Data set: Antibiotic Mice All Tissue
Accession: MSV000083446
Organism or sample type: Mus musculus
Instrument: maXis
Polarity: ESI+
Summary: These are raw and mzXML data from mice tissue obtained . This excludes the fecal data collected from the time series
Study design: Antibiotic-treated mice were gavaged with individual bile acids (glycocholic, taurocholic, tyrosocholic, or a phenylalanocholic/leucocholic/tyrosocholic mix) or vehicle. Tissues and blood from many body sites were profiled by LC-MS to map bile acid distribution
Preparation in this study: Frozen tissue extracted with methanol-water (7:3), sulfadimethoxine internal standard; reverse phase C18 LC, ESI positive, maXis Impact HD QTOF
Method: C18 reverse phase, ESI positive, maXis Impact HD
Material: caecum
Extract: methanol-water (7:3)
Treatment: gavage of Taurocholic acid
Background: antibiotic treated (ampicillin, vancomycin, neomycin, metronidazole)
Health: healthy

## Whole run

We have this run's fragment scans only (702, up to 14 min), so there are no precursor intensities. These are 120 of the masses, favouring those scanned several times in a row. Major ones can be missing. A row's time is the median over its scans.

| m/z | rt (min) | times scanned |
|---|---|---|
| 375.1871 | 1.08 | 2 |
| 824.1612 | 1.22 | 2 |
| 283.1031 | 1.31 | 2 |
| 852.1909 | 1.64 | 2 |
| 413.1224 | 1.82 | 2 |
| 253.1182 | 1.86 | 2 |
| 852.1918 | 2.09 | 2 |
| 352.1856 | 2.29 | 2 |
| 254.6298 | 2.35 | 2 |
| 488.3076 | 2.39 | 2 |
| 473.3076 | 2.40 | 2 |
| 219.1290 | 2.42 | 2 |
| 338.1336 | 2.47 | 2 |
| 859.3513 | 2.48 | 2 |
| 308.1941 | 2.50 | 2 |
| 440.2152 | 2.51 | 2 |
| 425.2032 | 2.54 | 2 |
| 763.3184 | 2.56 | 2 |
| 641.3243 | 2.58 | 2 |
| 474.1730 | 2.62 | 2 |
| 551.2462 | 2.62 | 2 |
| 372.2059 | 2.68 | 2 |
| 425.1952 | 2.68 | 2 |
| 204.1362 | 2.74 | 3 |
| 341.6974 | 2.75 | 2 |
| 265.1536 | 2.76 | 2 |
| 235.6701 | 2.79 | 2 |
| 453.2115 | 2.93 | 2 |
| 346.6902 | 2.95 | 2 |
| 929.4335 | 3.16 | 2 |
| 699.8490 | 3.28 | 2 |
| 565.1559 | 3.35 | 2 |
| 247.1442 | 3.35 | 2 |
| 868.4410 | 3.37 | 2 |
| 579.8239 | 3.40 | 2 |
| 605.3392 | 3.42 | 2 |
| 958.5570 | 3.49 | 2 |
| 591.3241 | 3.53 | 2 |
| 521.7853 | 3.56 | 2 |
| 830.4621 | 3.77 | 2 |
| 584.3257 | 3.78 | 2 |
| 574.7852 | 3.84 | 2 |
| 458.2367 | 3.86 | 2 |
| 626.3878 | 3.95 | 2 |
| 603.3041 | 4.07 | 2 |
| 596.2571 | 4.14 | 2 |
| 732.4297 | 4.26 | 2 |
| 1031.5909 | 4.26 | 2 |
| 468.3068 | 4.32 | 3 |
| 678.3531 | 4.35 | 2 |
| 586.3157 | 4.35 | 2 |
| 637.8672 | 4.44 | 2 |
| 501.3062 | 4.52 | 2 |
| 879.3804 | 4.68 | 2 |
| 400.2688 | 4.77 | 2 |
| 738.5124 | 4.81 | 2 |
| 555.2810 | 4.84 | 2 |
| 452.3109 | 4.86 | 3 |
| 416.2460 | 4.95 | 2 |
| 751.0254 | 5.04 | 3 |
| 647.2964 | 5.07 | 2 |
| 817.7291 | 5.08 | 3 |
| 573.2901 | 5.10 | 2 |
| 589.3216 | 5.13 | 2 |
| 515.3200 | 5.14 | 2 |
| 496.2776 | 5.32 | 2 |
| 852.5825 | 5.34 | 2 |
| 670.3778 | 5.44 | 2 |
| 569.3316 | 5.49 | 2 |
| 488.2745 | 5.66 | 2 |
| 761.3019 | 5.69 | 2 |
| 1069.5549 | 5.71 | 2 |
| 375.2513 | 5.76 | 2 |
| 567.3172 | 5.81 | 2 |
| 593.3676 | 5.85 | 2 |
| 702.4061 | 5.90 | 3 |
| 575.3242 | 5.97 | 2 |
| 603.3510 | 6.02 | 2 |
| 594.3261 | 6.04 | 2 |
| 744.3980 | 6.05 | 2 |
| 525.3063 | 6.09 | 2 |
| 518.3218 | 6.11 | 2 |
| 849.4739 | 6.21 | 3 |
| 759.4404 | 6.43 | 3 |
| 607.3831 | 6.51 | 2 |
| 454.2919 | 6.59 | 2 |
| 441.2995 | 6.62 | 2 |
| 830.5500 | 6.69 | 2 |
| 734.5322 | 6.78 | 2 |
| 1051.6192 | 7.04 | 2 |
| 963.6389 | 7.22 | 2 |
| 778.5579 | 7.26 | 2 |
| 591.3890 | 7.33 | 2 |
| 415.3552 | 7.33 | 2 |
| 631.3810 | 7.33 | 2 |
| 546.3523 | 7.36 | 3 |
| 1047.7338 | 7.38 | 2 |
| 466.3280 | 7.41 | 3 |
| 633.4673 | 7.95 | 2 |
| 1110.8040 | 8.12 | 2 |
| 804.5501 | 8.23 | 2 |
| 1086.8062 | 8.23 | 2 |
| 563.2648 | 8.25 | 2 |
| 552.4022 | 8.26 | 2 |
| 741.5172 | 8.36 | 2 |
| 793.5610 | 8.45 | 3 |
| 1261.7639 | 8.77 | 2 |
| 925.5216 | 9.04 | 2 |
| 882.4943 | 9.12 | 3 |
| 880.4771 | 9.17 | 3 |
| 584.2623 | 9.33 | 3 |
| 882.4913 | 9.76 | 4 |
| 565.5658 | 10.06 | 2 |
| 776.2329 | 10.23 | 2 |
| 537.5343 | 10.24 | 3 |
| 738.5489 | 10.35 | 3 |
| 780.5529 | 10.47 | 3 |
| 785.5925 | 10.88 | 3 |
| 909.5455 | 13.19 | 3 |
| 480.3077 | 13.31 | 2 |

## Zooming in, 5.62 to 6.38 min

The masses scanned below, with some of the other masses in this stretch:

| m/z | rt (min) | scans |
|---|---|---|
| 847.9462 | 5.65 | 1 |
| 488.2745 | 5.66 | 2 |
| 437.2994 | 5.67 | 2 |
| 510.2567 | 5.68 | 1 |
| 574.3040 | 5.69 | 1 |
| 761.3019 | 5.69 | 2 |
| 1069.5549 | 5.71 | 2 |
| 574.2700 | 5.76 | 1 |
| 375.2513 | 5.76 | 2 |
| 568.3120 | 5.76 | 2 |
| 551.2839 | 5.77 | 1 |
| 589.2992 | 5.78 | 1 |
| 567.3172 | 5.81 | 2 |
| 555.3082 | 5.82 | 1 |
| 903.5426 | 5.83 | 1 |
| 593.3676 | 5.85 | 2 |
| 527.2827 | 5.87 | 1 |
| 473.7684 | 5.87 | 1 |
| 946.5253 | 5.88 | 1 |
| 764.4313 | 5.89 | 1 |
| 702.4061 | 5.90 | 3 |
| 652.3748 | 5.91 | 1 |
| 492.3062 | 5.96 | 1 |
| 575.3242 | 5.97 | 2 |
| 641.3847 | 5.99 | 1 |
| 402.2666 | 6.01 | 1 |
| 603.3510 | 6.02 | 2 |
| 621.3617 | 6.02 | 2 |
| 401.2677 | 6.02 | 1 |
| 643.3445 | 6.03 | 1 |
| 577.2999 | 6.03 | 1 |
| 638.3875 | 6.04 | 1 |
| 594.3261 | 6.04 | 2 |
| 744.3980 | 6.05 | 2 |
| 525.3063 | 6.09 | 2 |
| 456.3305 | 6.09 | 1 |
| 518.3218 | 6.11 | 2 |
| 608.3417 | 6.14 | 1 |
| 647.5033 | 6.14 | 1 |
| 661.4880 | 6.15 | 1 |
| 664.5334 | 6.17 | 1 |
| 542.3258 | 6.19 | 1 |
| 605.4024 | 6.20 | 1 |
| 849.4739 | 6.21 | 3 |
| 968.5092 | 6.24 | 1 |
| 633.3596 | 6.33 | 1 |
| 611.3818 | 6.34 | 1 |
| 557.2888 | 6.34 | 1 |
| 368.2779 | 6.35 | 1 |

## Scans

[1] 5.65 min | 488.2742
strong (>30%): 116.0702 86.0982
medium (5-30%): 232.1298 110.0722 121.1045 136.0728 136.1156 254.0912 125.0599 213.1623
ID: C26H38N3O6+; most likely C26H37N3O6 as [M+H]+. No structure assigned. A better scan would help confirm this. Estimated probability 0.72.
Peak assignments:
  254.0912 C14H12N3O2+
  213.1623 C16H21+
  125.0599 C7H9O2+
  116.0702 C5H10NO2+

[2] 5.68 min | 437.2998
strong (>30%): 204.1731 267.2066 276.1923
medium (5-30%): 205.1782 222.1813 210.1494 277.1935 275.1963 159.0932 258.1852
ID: Tentative composition C24H41N2O5+. Estimated probability 0.68.
Peak assignments:
  275.1963 C13H27N2O4+
  267.2066 C15H27N2O2+
  258.1852 C17H24NO+
  210.1494 C12H20NO2+
  204.1731 C14H22N+

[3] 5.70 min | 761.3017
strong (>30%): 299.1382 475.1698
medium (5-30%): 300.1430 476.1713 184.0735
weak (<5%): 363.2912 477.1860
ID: Tentatively Bilirubin glucuronide, C=CC1=C(C)C(=Cc2[nH]c(Cc3[nH]c(C=C4NC(=O)C(C)=C4C=C)c(C)c3CCC(=O)O)c(CCC(=O)OC3OC(C(=O)O)C(O)C(O)C3O)c2C)NC1=O or a related isomer (C39H44N4O12, [M+H]+). Estimated probability 0.52.
Peak assignments:
  299.1382 C17H19N2O3+
Possible structures for C39H44N4O12 [M+H]+ (probability):
  Bilirubin glucuronide, C=CC1=C(C)C(=Cc2[nH]c(Cc3[nH]c(C=C4NC(=O)C(C)=C4C=C)c(C)c3CCC(=O)O)c(CCC(=O)OC3OC(C(=O)O)C(O)C(O)C3O)c2C)NC1=O 0.23
  mono(glucosyluronic acid)bilirubin, C=CC1=C(C)C(=Cc2[nH]c(Cc3[nH]c(C=C4NC(=O)C(C)=C4C=C)c(C)c3CCC(=O)OC3OC(C(=O)O)C(O)C(O)C3O)c(CCC(=O)O)c2C)NC1=O 0.21
  C=CC1=C(C)C(=Cc2[nH]c(Cc3[nH]c(C=C4NC(=O)C(C)=C4C=C)c(C)c3CCC(=O)O)c(CCC(=O)OC3C(O)C(O)OC(C(=O)O)C3O)c2C)NC1=O 0.03
  C=CC1=C(C)C(=Cc2[nH]c(Cc3[nH]c(C=C4NC(=O)C(C)=C4C=C)c(C)c3CCC(=O)O)c(CCC(=O)OC3C(O)OC(C(=O)O)C(O)C3O)c2C)NC1=O 0.03
  other 0.50

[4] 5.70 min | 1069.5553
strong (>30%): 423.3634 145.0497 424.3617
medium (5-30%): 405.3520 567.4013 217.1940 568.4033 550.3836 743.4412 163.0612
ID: Tentatively Soyasaponin bg, CC1=C(O)C(=O)CC(OC2CC(C)(C)CC3C4=CCC5C6(C)CCC(OC7OC(C(=O)O)C(O)C(O)C7OC7OC(CO)C(O)C(O)C7OC7OC(C)C(O)C(O)C7O)C(C)(CO)C6CCC5(C)C4(C)CCC23C)O1 or a related isomer (C54H84O21, [M+H]+). Estimated probability 0.67.
Peak assignments:
  743.4412 C35H67O16+
  423.3634 C30H47O+
  405.3520 C30H45+
  217.1940 C16H25+
  145.0497 C6H9O4+

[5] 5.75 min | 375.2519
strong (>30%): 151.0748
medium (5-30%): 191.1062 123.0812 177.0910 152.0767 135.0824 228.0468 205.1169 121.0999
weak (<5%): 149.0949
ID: Tentative composition C23H35O4+. A better scan would help confirm this. Estimated probability 0.90.
Peak assignments:
  191.1062 C12H15O2+
  177.0910 C11H13O2+
  151.0748 C9H11O2+
  149.0949 C10H13O+
  123.0812 C8H11O+
  121.0999 C9H13+
Possible structures for C23H34O4 [M+H]+ (probability):
  CCC(=O)C(CCC(=CCCc1ccc(OC)c(OC)c1)CC)C(=O)CC 0.10
  other 0.90

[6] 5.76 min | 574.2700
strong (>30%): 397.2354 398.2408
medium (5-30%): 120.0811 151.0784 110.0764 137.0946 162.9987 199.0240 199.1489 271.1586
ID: Tentative composition C29H42NaO10+. The selected precursor is its M+1 isotope peak. Estimated probability 0.68.

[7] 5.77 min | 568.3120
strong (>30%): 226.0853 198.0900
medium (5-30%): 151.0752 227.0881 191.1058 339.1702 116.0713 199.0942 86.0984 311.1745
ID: Ion formula C29H46NO10+; adduct and structure open. A better scan would help confirm this. Estimated probability 0.97.
Peak assignments:
  226.0853 C14H12NO2+
  198.0900 C13H12NO+
  191.1058 C12H15O2+
  151.0752 C9H11O2+

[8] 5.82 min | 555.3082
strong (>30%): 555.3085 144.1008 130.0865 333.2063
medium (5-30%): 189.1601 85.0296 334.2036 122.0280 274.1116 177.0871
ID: By mass alone: 130.0865 C6H12NO2+.

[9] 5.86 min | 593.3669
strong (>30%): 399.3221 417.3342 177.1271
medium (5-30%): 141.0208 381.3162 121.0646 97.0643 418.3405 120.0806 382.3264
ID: Precursor loses C6H8O6 to 417.3342.

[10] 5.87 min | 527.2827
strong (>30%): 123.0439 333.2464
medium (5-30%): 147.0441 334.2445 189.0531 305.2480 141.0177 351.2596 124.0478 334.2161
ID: C27H43O10+; most likely C27H42O10 as [M+H]+. No structure assigned. A better scan would help confirm this. Estimated probability 0.79.
Peak assignments:
  305.2480 C20H33O2+
  189.0531 C11H9O3+
  147.0441 C9H7O2+
  141.0177 C6H5O4+
  123.0439 C7H7O2+
Possible structures for C27H42O10 [M+H]+ (probability):
  O=C(O)CCCCCCCCCCCCCCc1cc(O)cc(OC2OC(C(=O)O)C(O)C(O)C2O)c1 (in silico) 0.10
  other 0.90

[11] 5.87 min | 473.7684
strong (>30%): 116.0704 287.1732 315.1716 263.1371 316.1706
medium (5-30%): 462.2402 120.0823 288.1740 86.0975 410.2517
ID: By mass alone: 116.0704 C5H10NO2+.

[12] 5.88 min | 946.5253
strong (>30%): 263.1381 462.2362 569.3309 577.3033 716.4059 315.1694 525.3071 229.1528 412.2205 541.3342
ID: Not annotated.

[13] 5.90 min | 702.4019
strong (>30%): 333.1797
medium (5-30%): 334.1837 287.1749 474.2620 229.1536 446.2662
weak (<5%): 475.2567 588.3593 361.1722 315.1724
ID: Unassigned.

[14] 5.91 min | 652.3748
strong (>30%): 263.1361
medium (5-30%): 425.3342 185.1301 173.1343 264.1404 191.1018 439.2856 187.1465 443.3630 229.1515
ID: Not annotated.

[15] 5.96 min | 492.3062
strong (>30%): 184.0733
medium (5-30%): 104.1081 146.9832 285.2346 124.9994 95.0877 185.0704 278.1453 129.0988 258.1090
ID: A weak lead: LPC 16:2, C24H46NO7P, [M+H]+. Estimated probability 0.58.
Peak assignments:
  258.1090 C8H21NO6P+
  184.0733 C5H15NO4P+
  146.9832 C4H4O4P+
  124.9994 C2H6O4P+

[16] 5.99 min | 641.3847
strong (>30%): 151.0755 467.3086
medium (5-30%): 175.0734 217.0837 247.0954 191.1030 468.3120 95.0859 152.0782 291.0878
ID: C34H57O11+; most likely C34H56O11 as [M+H]+. No structure assigned. A better scan would help confirm this. Estimated probability 0.71.
Peak assignments:
  291.0878 C15H15O6+
  247.0954 C14H15O4+
  217.0837 C13H13O3+
  151.0755 C9H11O2+
  95.0859 C7H11+

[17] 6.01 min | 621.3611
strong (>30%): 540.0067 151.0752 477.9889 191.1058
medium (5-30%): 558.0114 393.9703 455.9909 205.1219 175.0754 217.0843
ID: C34H53O10+; most likely C34H52O10 as [M+H]+. No structure assigned. Much of the strong signal is not assigned to this ion.

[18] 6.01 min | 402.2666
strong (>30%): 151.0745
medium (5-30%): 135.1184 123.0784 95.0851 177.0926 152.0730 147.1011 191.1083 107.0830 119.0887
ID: Tentative composition C21H40NO4S+. Estimated probability 0.83.
Peak assignments:
  191.1083 C9H19O2S+
  152.0730 C5H14NO2S+
  151.0745 C9H11O2+
  147.1011 C7H15O3+
  119.0887 C6H15S+
  95.0851 C7H11+

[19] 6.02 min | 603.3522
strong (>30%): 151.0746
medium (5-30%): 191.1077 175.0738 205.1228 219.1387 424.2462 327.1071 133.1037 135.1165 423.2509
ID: Elutes with scan 17, and the two masses fit one molecule, C34H52O10, as [M+H]+ there and [M+H-H2O]+ here. The ion is then C34H51O9+.
Peak assignments:
  423.2509 C27H35O4+
  327.1071 C15H19O8+
  219.1387 C14H19O2+
  205.1228 C13H17O2+
  191.1077 C12H15O2+
  175.0738 C11H11O2+
  151.0746 C9H11O2+
  135.1165 C10H15+

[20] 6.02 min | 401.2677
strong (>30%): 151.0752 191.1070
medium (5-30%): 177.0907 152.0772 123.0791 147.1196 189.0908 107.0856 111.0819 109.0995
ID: C25H37O4+; most likely C25H36O4 as [M+H]+. No structure assigned. Estimated probability 0.82.
Peak assignments:
  191.1070 C12H15O2+
  189.0908 C12H13O2+
  177.0907 C11H13O2+
  151.0752 C9H11O2+
  123.0791 C8H11O+
  107.0856 C8H11+
Possible structures for C25H36O4 [M+H]+ (probability):
  11'-carboxy-gamma-tocotrienol, CC(=CCCC1(C)CCc2cc(O)c(C)c(C)c2O1)CCC=C(C)CCC(=O)O 0.38
  CCOC(=O)C(=CCCC(C)=CCc1cc(OC)ccc1OC)CCC=C(C)C 0.09
  other 0.53

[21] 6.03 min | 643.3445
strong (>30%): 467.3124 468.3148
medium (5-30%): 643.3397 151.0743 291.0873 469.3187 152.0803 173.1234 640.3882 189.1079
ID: Comes out with scan 17, and the two masses fit one molecule, C34H52O10, as [M+H]+ there and [M+Na]+ here. The ion is then C34H52NaO10+.
Peak assignments:
  643.3397 C34H52NaO10+ (precursor)
  467.3124 C28H44NaO4+
  291.0873 C15H15O6+
  151.0743 C9H11O2+

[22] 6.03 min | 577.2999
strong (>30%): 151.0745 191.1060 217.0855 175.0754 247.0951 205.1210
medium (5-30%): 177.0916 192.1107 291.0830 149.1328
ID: Tentative composition C31H45O10+. Estimated probability 0.63.
Peak assignments:
  247.0951 C14H15O4+
  217.0855 C13H13O3+
  205.1210 C13H17O2+
  191.1060 C12H15O2+
  177.0916 C11H13O2+
  175.0754 C11H11O2+
  151.0745 C9H11O2+
  149.1328 C11H17+

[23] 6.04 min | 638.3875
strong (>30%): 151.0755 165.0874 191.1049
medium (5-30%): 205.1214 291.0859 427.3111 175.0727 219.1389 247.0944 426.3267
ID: Comes out with scan 17, and the two masses fit one molecule, C34H52O10, as [M+H]+ there and [M+NH4]+ here. So this ion is probably C34H56NO10+.
Peak assignments:
  291.0859 C15H15O6+
  247.0944 C14H15O4+
  219.1389 C14H19O2+
  205.1214 C13H17O2+
  191.1049 C12H15O2+
  151.0755 C9H11O2+

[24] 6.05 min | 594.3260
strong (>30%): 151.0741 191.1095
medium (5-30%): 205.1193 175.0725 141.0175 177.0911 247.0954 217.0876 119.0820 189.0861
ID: Tentative composition C31H48NO10+. Estimated probability 0.59.
Peak assignments:
  247.0954 C14H15O4+
  217.0876 C16H11N+•
  177.0911 C11H13O2+
  151.0741 C9H11O2+
  141.0175 C6H5O4+

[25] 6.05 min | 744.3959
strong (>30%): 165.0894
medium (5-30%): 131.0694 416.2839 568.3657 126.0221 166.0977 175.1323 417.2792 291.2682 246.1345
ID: C37H62NO12S+; most likely C37H61NO12S as [M+H]+. No structure assigned. A better scan would help confirm this. Estimated probability 0.84.
Peak assignments:
  568.3657 C31H54NO6S+
  417.2792 C26H41O2S+
  416.2839 C22H42NO4S+
  291.2682 C20H35O+
  246.1345 C11H20NO5+
  175.1323 C9H19O3+
  166.0977 C10H14O2+•
  165.0894 C10H13O2+
  131.0694 C6H11O3+
  126.0221 C2H8NO3S+
Possible structures for C37H61NO12S [M+H]+ (probability):
  Cc1c(C)c2c(c(C)c1OC1OC(C(=O)O)C(O)C(O)C1O)CCC(C)(CCCC(C)CCCC(C)CCCC(C)C(=O)NCCS(=O)(=O)O)O2 (in silico) 0.17
  other 0.83

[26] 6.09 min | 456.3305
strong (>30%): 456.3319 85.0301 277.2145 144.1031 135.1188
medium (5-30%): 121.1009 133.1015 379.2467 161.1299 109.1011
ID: Tentative composition C25H46NO6+.

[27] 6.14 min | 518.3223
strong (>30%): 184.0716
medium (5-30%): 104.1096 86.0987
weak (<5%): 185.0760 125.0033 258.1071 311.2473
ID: C26H49NO7P+; most likely C26H48NO7P as [M+H]+. No structure assigned. Estimated probability 0.88.
Peak assignments:
  184.0716 C5H15NO4P+

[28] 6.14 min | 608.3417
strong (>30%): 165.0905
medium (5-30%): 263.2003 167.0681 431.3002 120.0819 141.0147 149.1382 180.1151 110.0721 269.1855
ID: Tentative composition C32H50NO10+. Estimated probability 0.57.
Peak assignments:
  431.3002 C23H43O7+
  263.2003 C17H27O2+
  165.0905 C10H13O2+

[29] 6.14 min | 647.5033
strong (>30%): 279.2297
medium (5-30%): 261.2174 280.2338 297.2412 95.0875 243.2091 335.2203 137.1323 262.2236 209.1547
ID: Tentative composition C36H71O9+. Estimated probability 0.57.
Peak assignments:
  335.2203 C20H31O4+
  297.2412 C18H33O3+
  279.2297 C18H31O2+
  243.2091 C18H27+
  209.1547 C13H21O2+
  137.1323 C10H17+

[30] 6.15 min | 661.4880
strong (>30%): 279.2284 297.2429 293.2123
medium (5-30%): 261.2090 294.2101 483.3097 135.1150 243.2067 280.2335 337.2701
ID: No confident match or formula.

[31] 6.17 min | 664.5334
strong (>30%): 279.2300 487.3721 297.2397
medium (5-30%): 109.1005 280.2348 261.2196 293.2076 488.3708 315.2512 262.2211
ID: Tentative composition C36H74NO9+. Another ion of the same compound would help confirm this. Estimated probability 0.70.
Peak assignments:
  315.2512 C18H35O4+
  297.2397 C18H33O3+
  279.2300 C18H31O2+
  261.2196 C18H29O+
  109.1005 C8H13+

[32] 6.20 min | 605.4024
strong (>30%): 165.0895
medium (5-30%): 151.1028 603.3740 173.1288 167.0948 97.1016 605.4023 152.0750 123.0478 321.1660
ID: Tentative composition C35H57O8+. A better scan would help confirm this. Estimated probability 0.87.
Peak assignments:
  605.4023 C35H57O8+ (precursor)
  165.0895 C10H13O2+
  97.1016 C7H13+

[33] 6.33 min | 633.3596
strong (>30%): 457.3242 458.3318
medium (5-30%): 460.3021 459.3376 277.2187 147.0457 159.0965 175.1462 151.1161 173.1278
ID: Tentative composition C33H54NaO10+. Much of the strong signal is not assigned to this ion.

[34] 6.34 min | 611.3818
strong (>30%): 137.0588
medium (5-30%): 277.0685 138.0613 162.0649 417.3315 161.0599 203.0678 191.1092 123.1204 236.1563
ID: Tentative composition C33H55O10+. A better scan would help confirm this. Estimated probability 0.69.
Peak assignments:
  277.0685 C14H13O6+
  236.1563 C18H20+•
  161.0599 C10H9O2+
  137.0588 C8H9O2+

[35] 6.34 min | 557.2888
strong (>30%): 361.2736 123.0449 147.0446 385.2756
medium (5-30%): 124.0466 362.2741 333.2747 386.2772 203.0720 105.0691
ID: By mass alone: 123.0449 C7H7O2+.

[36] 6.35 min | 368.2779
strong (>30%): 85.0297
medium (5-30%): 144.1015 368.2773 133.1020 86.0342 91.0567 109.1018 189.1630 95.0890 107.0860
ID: Ion formula C21H38NO4+; adduct and structure open. A better scan would help confirm this.

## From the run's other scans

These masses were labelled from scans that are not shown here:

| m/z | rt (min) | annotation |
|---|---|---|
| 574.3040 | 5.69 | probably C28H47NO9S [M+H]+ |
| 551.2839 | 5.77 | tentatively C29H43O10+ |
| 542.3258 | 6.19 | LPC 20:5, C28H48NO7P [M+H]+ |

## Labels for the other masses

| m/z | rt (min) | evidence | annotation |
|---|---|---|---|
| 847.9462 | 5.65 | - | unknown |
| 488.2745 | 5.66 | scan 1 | probably C26H37N3O6 [M+H]+ |
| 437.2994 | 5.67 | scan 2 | tentatively C24H41N2O5+ |
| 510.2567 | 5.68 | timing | probably [M+Na]+ of the molecule that gives 488.2745 (C26H37N3O6) |
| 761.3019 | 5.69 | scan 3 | tentatively Bilirubin glucuronide or an isomer, C39H44N4O12 [M+H]+ |
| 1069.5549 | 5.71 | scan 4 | tentatively Soyasaponin bg or an isomer, C54H84O21 [M+H]+ |
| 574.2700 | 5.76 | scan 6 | perhaps an isotope peak of C29H42NaO10+ |
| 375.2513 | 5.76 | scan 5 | tentatively C23H35O4+ |
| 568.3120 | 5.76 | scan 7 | probably C29H46NO10+ |
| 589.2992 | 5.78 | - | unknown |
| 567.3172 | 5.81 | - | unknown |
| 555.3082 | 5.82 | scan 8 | unknown |
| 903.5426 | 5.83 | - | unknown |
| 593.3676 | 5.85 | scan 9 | unknown |
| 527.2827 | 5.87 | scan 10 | probably C27H42O10 [M+H]+ |
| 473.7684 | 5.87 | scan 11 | unknown |
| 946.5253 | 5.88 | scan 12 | unknown |
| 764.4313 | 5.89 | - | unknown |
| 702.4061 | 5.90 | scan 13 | unknown |
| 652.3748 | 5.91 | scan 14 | unknown |
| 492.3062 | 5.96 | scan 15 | tentatively LPC 16:2, C24H46NO7P [M+H]+ |
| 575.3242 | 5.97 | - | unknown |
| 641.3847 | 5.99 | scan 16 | probably C34H56O11 [M+H]+ |
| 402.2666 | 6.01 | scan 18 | tentatively C21H40NO4S+ |
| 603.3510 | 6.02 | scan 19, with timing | probably [M+H-H2O]+ of the molecule that gives 621.3617 (C34H52O10) |
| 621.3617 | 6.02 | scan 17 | probably C34H52O10 [M+H]+ (the spectrum may be mixed) |
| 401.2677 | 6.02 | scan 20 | probably C25H36O4 [M+H]+ |
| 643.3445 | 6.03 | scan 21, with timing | probably [M+Na]+ of the molecule that gives 621.3617 (C34H52O10) |
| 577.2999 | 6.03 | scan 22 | tentatively C31H45O10+ |
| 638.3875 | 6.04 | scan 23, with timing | probably [M+NH4]+ of the molecule that gives 621.3617 (C34H52O10) |
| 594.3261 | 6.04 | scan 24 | tentatively C31H48NO10+ |
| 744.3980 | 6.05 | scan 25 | probably C37H61NO12S [M+H]+ |
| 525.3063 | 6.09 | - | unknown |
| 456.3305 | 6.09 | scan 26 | tentatively C25H46NO6+ |
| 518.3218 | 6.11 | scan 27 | probably C26H48NO7P [M+H]+ |
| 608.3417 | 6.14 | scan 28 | tentatively C32H50NO10+ |
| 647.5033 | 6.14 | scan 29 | tentatively C36H71O9+ |
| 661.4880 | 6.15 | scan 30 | unknown |
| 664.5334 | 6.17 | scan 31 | tentatively C36H74NO9+ |
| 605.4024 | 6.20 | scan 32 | tentatively C35H57O8+ |
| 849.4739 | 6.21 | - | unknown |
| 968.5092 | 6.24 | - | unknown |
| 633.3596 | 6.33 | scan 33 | tentatively C33H54NaO10+ (the spectrum may be mixed) |
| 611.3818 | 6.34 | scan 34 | tentatively C33H55O10+ |
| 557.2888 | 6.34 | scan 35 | unknown |
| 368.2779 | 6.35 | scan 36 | probably C21H38NO4+ |

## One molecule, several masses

- At 5.66 min, 2 masses probably come from one molecule, C26H37N3O6: 488.2745 [M+H]+ and 510.2567 [M+Na]+.
- At 6.02 min, 4 masses probably come from one molecule, C34H52O10: 621.3617 [M+H]+, 643.3445 [M+Na]+, 638.3875 [M+NH4]+ and 603.3510 [M+H-H2O]+.